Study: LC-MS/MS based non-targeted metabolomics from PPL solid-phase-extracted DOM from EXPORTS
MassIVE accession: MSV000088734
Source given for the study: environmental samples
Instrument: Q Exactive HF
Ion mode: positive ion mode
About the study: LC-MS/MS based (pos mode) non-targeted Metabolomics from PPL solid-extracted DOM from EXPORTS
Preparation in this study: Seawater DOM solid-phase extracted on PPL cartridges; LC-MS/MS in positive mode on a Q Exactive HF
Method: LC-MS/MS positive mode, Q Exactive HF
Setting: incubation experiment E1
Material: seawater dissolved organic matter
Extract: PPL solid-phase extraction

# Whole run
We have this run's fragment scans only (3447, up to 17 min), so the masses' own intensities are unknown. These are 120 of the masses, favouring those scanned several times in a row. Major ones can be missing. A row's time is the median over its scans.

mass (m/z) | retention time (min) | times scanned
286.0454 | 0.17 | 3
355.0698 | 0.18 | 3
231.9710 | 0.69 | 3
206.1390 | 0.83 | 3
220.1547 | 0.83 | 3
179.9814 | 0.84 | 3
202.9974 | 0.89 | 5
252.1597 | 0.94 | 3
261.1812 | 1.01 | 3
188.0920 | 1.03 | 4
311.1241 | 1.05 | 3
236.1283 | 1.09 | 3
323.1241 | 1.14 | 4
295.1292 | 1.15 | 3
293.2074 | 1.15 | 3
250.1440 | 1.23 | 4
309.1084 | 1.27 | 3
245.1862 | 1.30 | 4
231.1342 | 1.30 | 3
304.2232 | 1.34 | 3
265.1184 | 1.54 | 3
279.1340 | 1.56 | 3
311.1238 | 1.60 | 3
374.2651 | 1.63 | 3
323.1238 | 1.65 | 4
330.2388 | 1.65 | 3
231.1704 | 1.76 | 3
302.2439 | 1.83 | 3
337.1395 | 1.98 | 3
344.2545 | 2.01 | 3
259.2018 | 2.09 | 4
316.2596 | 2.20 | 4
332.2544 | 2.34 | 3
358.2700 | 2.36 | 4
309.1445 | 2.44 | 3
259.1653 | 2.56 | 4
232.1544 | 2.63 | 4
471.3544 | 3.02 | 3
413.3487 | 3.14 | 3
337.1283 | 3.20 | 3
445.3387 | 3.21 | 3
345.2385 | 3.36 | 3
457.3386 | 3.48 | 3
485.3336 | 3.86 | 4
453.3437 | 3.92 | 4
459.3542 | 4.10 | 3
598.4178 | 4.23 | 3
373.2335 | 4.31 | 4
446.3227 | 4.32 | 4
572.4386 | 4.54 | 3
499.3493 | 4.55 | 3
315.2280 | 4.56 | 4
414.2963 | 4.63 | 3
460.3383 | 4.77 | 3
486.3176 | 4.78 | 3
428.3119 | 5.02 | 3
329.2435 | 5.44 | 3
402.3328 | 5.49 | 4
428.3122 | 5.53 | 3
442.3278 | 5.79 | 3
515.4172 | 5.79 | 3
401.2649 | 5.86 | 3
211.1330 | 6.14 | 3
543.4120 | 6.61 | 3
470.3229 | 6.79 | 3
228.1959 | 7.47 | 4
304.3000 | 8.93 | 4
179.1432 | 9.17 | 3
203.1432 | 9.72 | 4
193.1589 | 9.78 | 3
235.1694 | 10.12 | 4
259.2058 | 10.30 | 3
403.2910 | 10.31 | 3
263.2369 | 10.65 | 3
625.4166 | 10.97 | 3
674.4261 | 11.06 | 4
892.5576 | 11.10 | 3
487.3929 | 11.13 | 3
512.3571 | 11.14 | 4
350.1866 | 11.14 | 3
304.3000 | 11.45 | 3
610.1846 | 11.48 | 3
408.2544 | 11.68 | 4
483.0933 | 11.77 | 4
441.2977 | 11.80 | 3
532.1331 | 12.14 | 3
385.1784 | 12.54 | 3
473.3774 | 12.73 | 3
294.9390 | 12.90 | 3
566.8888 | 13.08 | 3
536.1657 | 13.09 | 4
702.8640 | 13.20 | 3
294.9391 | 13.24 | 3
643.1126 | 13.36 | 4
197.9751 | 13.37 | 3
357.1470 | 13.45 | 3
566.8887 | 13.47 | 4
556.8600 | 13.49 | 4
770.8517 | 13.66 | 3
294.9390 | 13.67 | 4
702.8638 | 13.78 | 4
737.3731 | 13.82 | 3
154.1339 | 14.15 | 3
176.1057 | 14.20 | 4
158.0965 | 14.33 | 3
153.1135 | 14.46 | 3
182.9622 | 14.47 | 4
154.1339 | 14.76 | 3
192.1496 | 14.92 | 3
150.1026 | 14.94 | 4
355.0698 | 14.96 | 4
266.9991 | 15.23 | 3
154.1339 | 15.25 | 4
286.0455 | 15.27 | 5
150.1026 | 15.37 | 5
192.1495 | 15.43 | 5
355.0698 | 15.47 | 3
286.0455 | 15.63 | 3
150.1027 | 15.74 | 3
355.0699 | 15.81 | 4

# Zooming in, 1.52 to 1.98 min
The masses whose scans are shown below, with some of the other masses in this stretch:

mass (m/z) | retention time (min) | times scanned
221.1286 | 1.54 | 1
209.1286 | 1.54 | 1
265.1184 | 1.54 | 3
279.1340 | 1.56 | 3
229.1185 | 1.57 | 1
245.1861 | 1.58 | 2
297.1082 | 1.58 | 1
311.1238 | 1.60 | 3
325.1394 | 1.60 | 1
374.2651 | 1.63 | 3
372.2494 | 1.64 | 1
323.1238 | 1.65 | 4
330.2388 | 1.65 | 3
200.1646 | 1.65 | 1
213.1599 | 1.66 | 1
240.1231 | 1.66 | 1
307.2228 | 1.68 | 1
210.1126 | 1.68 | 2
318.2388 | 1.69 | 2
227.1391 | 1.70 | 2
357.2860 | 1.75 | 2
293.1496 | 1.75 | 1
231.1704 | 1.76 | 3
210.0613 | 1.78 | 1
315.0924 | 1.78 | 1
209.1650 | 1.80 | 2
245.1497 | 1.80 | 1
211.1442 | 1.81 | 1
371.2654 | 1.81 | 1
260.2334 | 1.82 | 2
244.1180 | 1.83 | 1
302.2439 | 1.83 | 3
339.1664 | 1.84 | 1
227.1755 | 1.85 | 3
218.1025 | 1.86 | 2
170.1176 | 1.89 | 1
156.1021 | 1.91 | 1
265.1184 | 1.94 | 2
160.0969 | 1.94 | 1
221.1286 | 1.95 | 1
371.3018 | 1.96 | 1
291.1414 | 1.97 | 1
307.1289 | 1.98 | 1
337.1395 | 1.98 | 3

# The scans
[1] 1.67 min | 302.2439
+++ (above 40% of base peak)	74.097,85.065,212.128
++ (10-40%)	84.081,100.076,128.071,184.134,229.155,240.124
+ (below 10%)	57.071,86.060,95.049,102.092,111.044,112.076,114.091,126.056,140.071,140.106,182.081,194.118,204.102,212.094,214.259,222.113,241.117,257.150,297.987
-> Ion formula C15H32N3O3+; adduct and structure open. Another ion of the same compound would help confirm this.
Peak assignments: 74.097 C4H12N+ | 84.081 C5H10N+ | 85.065 C5H9O+ | 86.060 C4H8NO+ | 100.076 C5H10NO+ | 102.092 C5H12NO+ | 111.044 C6H7O2+ | 112.076 C6H10NO+ | 128.071 C6H10NO2+ | 184.134 C10H18NO2+ | 229.155 C11H21N2O3+ (loss of C4H11N)

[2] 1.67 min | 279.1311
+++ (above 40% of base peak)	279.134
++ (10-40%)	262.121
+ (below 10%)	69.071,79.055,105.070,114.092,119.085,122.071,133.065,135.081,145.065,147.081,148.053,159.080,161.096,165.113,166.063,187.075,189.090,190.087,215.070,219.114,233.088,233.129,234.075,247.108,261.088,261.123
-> Small ions: 135.081 C9H11O+, 122.071 C6H8N3+, 119.085 C9H11+, 114.092 C6H12NO+, 105.070 C8H9+, 69.071 C5H9+. No formula scored well. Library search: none.

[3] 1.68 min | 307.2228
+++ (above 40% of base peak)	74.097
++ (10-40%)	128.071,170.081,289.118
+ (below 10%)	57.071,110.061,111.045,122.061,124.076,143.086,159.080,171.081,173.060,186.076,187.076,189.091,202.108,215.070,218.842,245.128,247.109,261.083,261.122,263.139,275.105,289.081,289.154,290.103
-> Small ions: 74.097 C4H12N+. Tentative formulas, best first: C14H31N2O5+, score 0.09. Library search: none.

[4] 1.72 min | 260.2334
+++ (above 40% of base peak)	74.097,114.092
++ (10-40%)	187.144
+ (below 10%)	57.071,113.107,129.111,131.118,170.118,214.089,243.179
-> Tentative formulas, best first: C13H30N3O2+, score 0.78. The first would be C13H29N3O2 as [M+H]+. Assuming C13H30N3O2+: peaks explained: 187.144 C9H19N2O2+, 114.092 C6H12NO+, 74.097 C4H12N+. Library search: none.

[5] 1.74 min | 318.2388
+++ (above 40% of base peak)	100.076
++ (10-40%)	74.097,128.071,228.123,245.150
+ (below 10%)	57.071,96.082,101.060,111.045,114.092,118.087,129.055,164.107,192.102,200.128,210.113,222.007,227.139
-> C15H32N3O4+; most likely C15H28N2O4 as [M+NH4]+. No structure assigned. This scan alone may not settle the call.
Peak assignments: 74.097 C4H12N+ | 100.076 C5H10NO+ | 114.092 C6H12NO+ | 128.071 C6H10NO2+ | 245.150 C11H21N2O4+ (loss of C4H11N)

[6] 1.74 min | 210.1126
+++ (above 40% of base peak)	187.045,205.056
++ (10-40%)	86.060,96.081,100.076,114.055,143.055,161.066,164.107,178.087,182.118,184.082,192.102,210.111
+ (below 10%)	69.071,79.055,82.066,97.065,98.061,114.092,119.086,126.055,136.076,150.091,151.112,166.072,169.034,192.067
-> Best ion formula, uncertain: C11H16NO3+. Much of the strong signal is not assigned to this ion.

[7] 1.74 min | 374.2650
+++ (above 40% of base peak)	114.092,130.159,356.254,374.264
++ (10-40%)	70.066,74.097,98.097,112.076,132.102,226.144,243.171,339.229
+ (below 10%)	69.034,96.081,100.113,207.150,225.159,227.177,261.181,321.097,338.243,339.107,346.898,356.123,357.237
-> C18H36N3O5+; most likely C18H35N3O5 as [M+H]+. No structure assigned.
Peak assignments: 69.034 C4H5O+ | 70.066 C4H8N+ | 74.097 C4H12N+ | 96.081 C6H10N+ | 98.097 C6H12N+ | 100.113 C6H14N+ | 112.076 C6H10NO+ | 114.092 C6H12NO+ | 130.159 C8H20N+ | 132.102 C6H14NO2+ | 226.144 C12H20NO3+ | 227.177 C12H23N2O2+ | 243.171 C12H23N2O3+ | 261.181 C12H25N2O4+ | 339.229 C18H31N2O4+ (loss of H2O + NH3) | 356.254 C18H34N3O4+ (loss of H2O) | 374.264 C18H36N3O5+ (precursor)

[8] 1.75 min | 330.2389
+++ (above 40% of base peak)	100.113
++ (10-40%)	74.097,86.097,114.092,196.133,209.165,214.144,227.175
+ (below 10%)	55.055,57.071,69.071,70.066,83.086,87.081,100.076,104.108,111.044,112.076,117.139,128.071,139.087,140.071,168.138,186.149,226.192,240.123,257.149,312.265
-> Best ion formula, uncertain: C16H32N3O4+.
Peak assignments: 69.071 C5H9+ | 74.097 C4H12N+ | 83.086 C6H11+ | 86.097 C5H12N+ | 87.081 C5H11O+ | 100.113 C6H14N+ | 111.044 C6H7O2+ | 114.092 C6H12NO+ | 117.139 C6H17N2+ | 128.071 C6H10NO2+ | 168.138 C10H18NO+ | 186.149 C10H20NO2+ | 196.133 C11H18NO2+ | 209.165 C12H21N2O+ | 214.144 C11H20NO3+ | 227.175 C12H23N2O2+ | 257.149 C12H21N2O4+ (loss of C4H11N)

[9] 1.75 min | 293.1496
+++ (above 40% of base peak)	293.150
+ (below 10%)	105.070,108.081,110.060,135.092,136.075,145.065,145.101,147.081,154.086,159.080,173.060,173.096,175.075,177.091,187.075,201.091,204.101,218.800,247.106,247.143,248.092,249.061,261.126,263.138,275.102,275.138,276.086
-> Best ion formula, uncertain: C15H21N2O4+.
Peak assignments: 105.070 C8H9+ | 108.081 C7H10N+ | 110.060 C6H8NO+ | 135.092 C8H11N2+ | 136.075 C8H10NO+ | 145.065 C10H9O+ | 145.101 C11H13+ | 147.081 C10H11O+ | 154.086 C8H12NO2+ | 159.080 C11H11O+ | 173.060 C11H9O2+ | 173.096 C12H13O+ | 175.075 C11H11O2+ | 177.091 C11H13O2+ | 248.092 C13H14NO4+ (loss of C2H7N) | 293.150 C15H21N2O4+ (precursor)

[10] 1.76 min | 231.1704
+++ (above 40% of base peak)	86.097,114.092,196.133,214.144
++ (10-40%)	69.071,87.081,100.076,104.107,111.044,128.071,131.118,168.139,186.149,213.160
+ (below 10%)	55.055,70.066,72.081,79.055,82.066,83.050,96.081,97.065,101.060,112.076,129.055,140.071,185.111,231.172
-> Ion formula C11H23N2O3+; adduct and structure open.
Peak assignments: 55.055 C4H7+ | 69.071 C5H9+ | 86.097 C5H12N+ | 87.081 C5H11O+ | 96.081 C6H10N+ | 100.076 C5H10NO+ | 104.107 C5H14NO+ | 111.044 C6H7O2+ | 112.076 C6H10NO+ | 114.092 C6H12NO+ | 128.071 C6H10NO2+ | 131.118 C6H15N2O+ | 168.139 C10H18NO+ (loss of CH5NO2) | 186.149 C10H20NO2+ (loss of CH3NO) | 196.133 C11H18NO2+ (loss of H2O + NH3) | 213.160 C11H21N2O2+ (loss of H2O) | 214.144 C11H20NO3+ (loss of NH3) | 231.172 C11H23N2O3+ (precursor)
Possible structures for C11H22N2O3 [M+H]+ (probability): 6-(5-hydroxypentanoylamino)hexanamide, NC(=O)CCCCCNC(=O)CCCCO 18% | other 82%

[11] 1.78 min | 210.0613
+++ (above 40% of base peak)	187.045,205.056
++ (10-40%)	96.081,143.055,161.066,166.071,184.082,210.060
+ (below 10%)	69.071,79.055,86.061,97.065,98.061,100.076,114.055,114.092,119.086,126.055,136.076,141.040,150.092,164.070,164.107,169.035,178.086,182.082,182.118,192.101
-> Losses from the precursor: CO2 to 166.071. No formula scored well. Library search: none.

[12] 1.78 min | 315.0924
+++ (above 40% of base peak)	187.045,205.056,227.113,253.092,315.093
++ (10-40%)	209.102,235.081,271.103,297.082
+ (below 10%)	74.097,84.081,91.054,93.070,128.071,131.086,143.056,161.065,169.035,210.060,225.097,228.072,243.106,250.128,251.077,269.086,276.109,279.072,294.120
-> Losses from the precursor: H2O to 297.082, CO2 to 271.103. Small ions: 74.097 C4H12N+. No formula scored well. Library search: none.

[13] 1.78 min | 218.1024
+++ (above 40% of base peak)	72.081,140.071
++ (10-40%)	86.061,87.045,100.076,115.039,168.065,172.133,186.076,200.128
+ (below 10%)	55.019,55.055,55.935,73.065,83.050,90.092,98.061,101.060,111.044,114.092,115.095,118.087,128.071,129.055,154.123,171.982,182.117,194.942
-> C9H16NO5+; most likely C9H15NO5 as [M+H]+. No structure assigned. Likely class: Carboxylic acids and derivatives.
Peak assignments: 55.055 C4H7+ | 72.081 C4H10N+ | 73.065 C4H9O+ | 86.061 C4H8NO+ | 87.045 C4H7O2+ | 90.092 C4H12NO+ | 100.076 C5H10NO+ | 101.060 C5H9O2+ | 111.044 C6H7O2+ | 115.039 C5H7O3+ | 140.071 C7H10NO2+ (loss of C2H6O3) | 168.065 C8H10NO3+ | 186.076 C8H12NO4+ (loss of CH4O)
Possible structures for C9H15NO5 [M+H]+ (probability): 4-[(4-methoxy-4-oxobutanoyl)amino]butanoic acid, COC(=O)CCC(=O)NCCCC(=O)O 10% | other 90%

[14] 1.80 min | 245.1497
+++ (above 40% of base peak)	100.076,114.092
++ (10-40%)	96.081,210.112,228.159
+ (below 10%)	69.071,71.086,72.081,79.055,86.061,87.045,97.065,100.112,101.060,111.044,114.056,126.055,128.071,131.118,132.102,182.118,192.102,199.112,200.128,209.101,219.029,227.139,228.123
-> Ion formula C11H21N2O4+; adduct and structure open.
Peak assignments: 69.071 C5H9+ | 96.081 C6H10N+ | 97.065 C6H9O+ | 100.076 C5H10NO+ | 111.044 C6H7O2+ | 114.056 C5H8NO2+ | 114.092 C6H12NO+ | 128.071 C6H10NO2+ | 131.118 C6H15N2O+ | 132.102 C6H14NO2+ | 182.118 C10H16NO2+ (loss of CH5NO2) | 192.102 C11H14NO2+ (loss of 2 H2O + NH3) | 200.128 C10H18NO3+ (loss of CH3NO) | 210.112 C11H16NO3+ (loss of H2O + NH3) | 227.139 C11H19N2O3+ (loss of H2O) | 228.123 C11H18NO4+ (loss of NH3)

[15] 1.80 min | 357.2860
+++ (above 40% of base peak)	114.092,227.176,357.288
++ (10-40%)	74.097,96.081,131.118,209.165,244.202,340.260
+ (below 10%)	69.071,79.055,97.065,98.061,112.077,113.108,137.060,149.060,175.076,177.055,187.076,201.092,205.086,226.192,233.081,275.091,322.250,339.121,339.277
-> C18H37N4O3+; most likely C18H36N4O3 as [M+H]+. No structure assigned.
Peak assignments: 69.071 C5H9+ | 74.097 C4H12N+ | 96.081 C6H10N+ | 97.065 C6H9O+ | 113.108 C6H13N2+ | 114.092 C6H12NO+ | 131.118 C6H15N2O+ | 149.060 C9H9O2+ | 209.165 C12H21N2O+ | 226.192 C12H24N3O+ | 227.176 C12H23N2O2+ | 244.202 C12H26N3O2+ | 322.250 C18H32N3O2+ (loss of H2O + NH3) | 339.277 C18H35N4O2+ (loss of H2O) | 340.260 C18H34N3O3+ (loss of NH3) | 357.288 C18H37N4O3+ (precursor)
Possible structures for C18H36N4O3 [M+H]+ (probability): NCCCCCC(=O)NCCCCCC(=O)NCCCCCC(N)=O (in silico) 21% | other 79%

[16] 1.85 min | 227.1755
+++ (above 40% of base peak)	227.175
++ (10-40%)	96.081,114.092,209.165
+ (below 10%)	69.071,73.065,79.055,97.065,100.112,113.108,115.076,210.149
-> Ion formula C12H23N2O2+; adduct and structure open.
Peak assignments: 69.071 C5H9+ | 79.055 C6H7+ | 96.081 C6H10N+ | 97.065 C6H9O+ | 113.108 C6H13N2+ | 114.092 C6H12NO+ | 115.076 C6H11O2+ | 209.165 C12H21N2O+ (loss of H2O) | 227.175 C12H23N2O2+ (precursor)

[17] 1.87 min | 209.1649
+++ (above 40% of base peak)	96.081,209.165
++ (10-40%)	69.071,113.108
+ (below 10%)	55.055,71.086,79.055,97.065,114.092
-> Ion formula C12H21N2O+; adduct and structure open. May be an in-source fragment.
Peak assignments: 69.071 C5H9+ | 79.055 C6H7+ | 96.081 C6H10N+ | 113.108 C6H13N2+ (loss of C6H8O) | 209.165 C12H21N2O+ (precursor)

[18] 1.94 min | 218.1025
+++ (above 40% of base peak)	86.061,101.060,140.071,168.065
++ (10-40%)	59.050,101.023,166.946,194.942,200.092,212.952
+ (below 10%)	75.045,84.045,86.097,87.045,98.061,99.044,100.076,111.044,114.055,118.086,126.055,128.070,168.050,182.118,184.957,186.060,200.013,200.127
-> C9H16NO5+; most likely C9H15NO5 as [M+H]+. No structure assigned.
Peak assignments: 59.050 C3H7O+ | 75.045 C3H7O2+ | 84.045 C4H6NO+ | 86.061 C4H8NO+ | 86.097 C5H12N+ | 87.045 C4H7O2+ | 98.061 C5H8NO+ | 99.044 C5H7O2+ | 100.076 C5H10NO+ | 101.023 C4H5O3+ | 101.060 C5H9O2+ | 111.044 C6H7O2+ | 114.055 C5H8NO2+ | 118.086 C5H12NO2+ | 126.055 C6H8NO2+ (loss of C3H8O3) | 128.070 C6H10NO2+ (loss of C3H6O3) | 140.071 C7H10NO2+ (loss of C2H6O3) | 168.065 C8H10NO3+ | 200.092 C9H14NO4+ (loss of H2O)
Possible structures for C9H15NO5 [M+H]+ (probability): 4-[(4-methoxy-4-oxobutyl)amino]-4-oxobutanoic acid, COC(=O)CCCNC(=O)CCC(=O)O 14% | other 86%

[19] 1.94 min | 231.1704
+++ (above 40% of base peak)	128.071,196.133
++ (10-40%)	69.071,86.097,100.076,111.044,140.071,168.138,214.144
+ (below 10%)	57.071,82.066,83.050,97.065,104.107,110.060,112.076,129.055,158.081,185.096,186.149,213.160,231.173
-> C11H23N2O3+; most likely C11H22N2O3 as [M+H]+. No structure assigned.
Peak assignments: 69.071 C5H9+ | 86.097 C5H12N+ | 100.076 C5H10NO+ | 104.107 C5H14NO+ | 111.044 C6H7O2+ | 112.076 C6H10NO+ | 128.071 C6H10NO2+ | 168.138 C10H18NO+ (loss of CH5NO2) | 186.149 C10H20NO2+ (loss of CH3NO) | 196.133 C11H18NO2+ (loss of H2O + NH3) | 213.160 C11H21N2O2+ (loss of H2O) | 214.144 C11H20NO3+ (loss of NH3) | 231.173 C11H23N2O3+ (precursor)
Possible structures for C11H22N2O3 [M+H]+ (probability): NC(=O)CCCCC(=O)NCCCCCO (in silico) 14% | other 86%

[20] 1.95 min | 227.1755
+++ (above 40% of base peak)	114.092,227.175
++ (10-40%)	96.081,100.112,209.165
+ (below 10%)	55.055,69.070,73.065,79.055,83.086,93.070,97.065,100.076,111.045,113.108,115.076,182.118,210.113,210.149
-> Ion formula C12H23N2O2+; adduct and structure open.
Peak assignments: 69.070 C5H9+ | 79.055 C6H7+ | 96.081 C6H10N+ | 97.065 C6H9O+ | 100.112 C6H14N+ | 113.108 C6H13N2+ | 114.092 C6H12NO+ | 209.165 C12H21N2O+ (loss of H2O) | 227.175 C12H23N2O2+ (precursor)

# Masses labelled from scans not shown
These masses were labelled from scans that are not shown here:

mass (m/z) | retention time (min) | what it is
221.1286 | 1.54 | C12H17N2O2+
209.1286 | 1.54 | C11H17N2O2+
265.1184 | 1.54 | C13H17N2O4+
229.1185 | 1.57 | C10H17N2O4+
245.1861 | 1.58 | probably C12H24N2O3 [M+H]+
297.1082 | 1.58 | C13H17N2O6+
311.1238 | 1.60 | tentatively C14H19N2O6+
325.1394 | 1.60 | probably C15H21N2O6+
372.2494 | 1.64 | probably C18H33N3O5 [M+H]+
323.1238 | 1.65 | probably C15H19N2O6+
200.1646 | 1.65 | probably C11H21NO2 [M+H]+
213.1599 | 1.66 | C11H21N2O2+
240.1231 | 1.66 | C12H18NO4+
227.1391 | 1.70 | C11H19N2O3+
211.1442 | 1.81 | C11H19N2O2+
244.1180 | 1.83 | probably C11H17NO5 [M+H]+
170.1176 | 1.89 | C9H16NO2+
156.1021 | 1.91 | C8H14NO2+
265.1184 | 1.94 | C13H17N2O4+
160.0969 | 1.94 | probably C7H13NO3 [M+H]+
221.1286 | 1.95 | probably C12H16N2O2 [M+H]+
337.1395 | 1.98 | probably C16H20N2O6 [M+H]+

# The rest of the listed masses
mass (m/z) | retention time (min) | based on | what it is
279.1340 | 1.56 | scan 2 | unlabelled
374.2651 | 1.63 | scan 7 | probably C18H35N3O5 [M+H]+
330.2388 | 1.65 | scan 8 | tentatively C16H32N3O4+
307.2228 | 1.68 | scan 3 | unlabelled
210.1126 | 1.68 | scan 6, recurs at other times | tentatively C11H16NO3+ (the spectrum may be mixed) (perhaps background, or a peak's tail)
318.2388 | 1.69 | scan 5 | probably C15H28N2O4 [M+NH4]+
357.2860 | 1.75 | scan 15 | probably C18H36N4O3 [M+H]+
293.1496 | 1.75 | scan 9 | tentatively C15H21N2O4+
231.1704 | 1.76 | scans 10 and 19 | probably C11H22N2O3 [M+H]+
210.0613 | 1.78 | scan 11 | unlabelled
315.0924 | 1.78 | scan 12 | unlabelled
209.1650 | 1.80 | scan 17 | C12H21N2O+
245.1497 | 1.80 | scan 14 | C11H21N2O4+
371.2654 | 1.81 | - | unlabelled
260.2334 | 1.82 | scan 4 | unlabelled
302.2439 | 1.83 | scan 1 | probably C15H32N3O3+
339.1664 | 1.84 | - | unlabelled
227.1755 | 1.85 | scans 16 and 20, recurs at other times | C12H23N2O2+ (perhaps background, or a peak's tail)
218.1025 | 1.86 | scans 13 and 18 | probably C9H15NO5 [M+H]+
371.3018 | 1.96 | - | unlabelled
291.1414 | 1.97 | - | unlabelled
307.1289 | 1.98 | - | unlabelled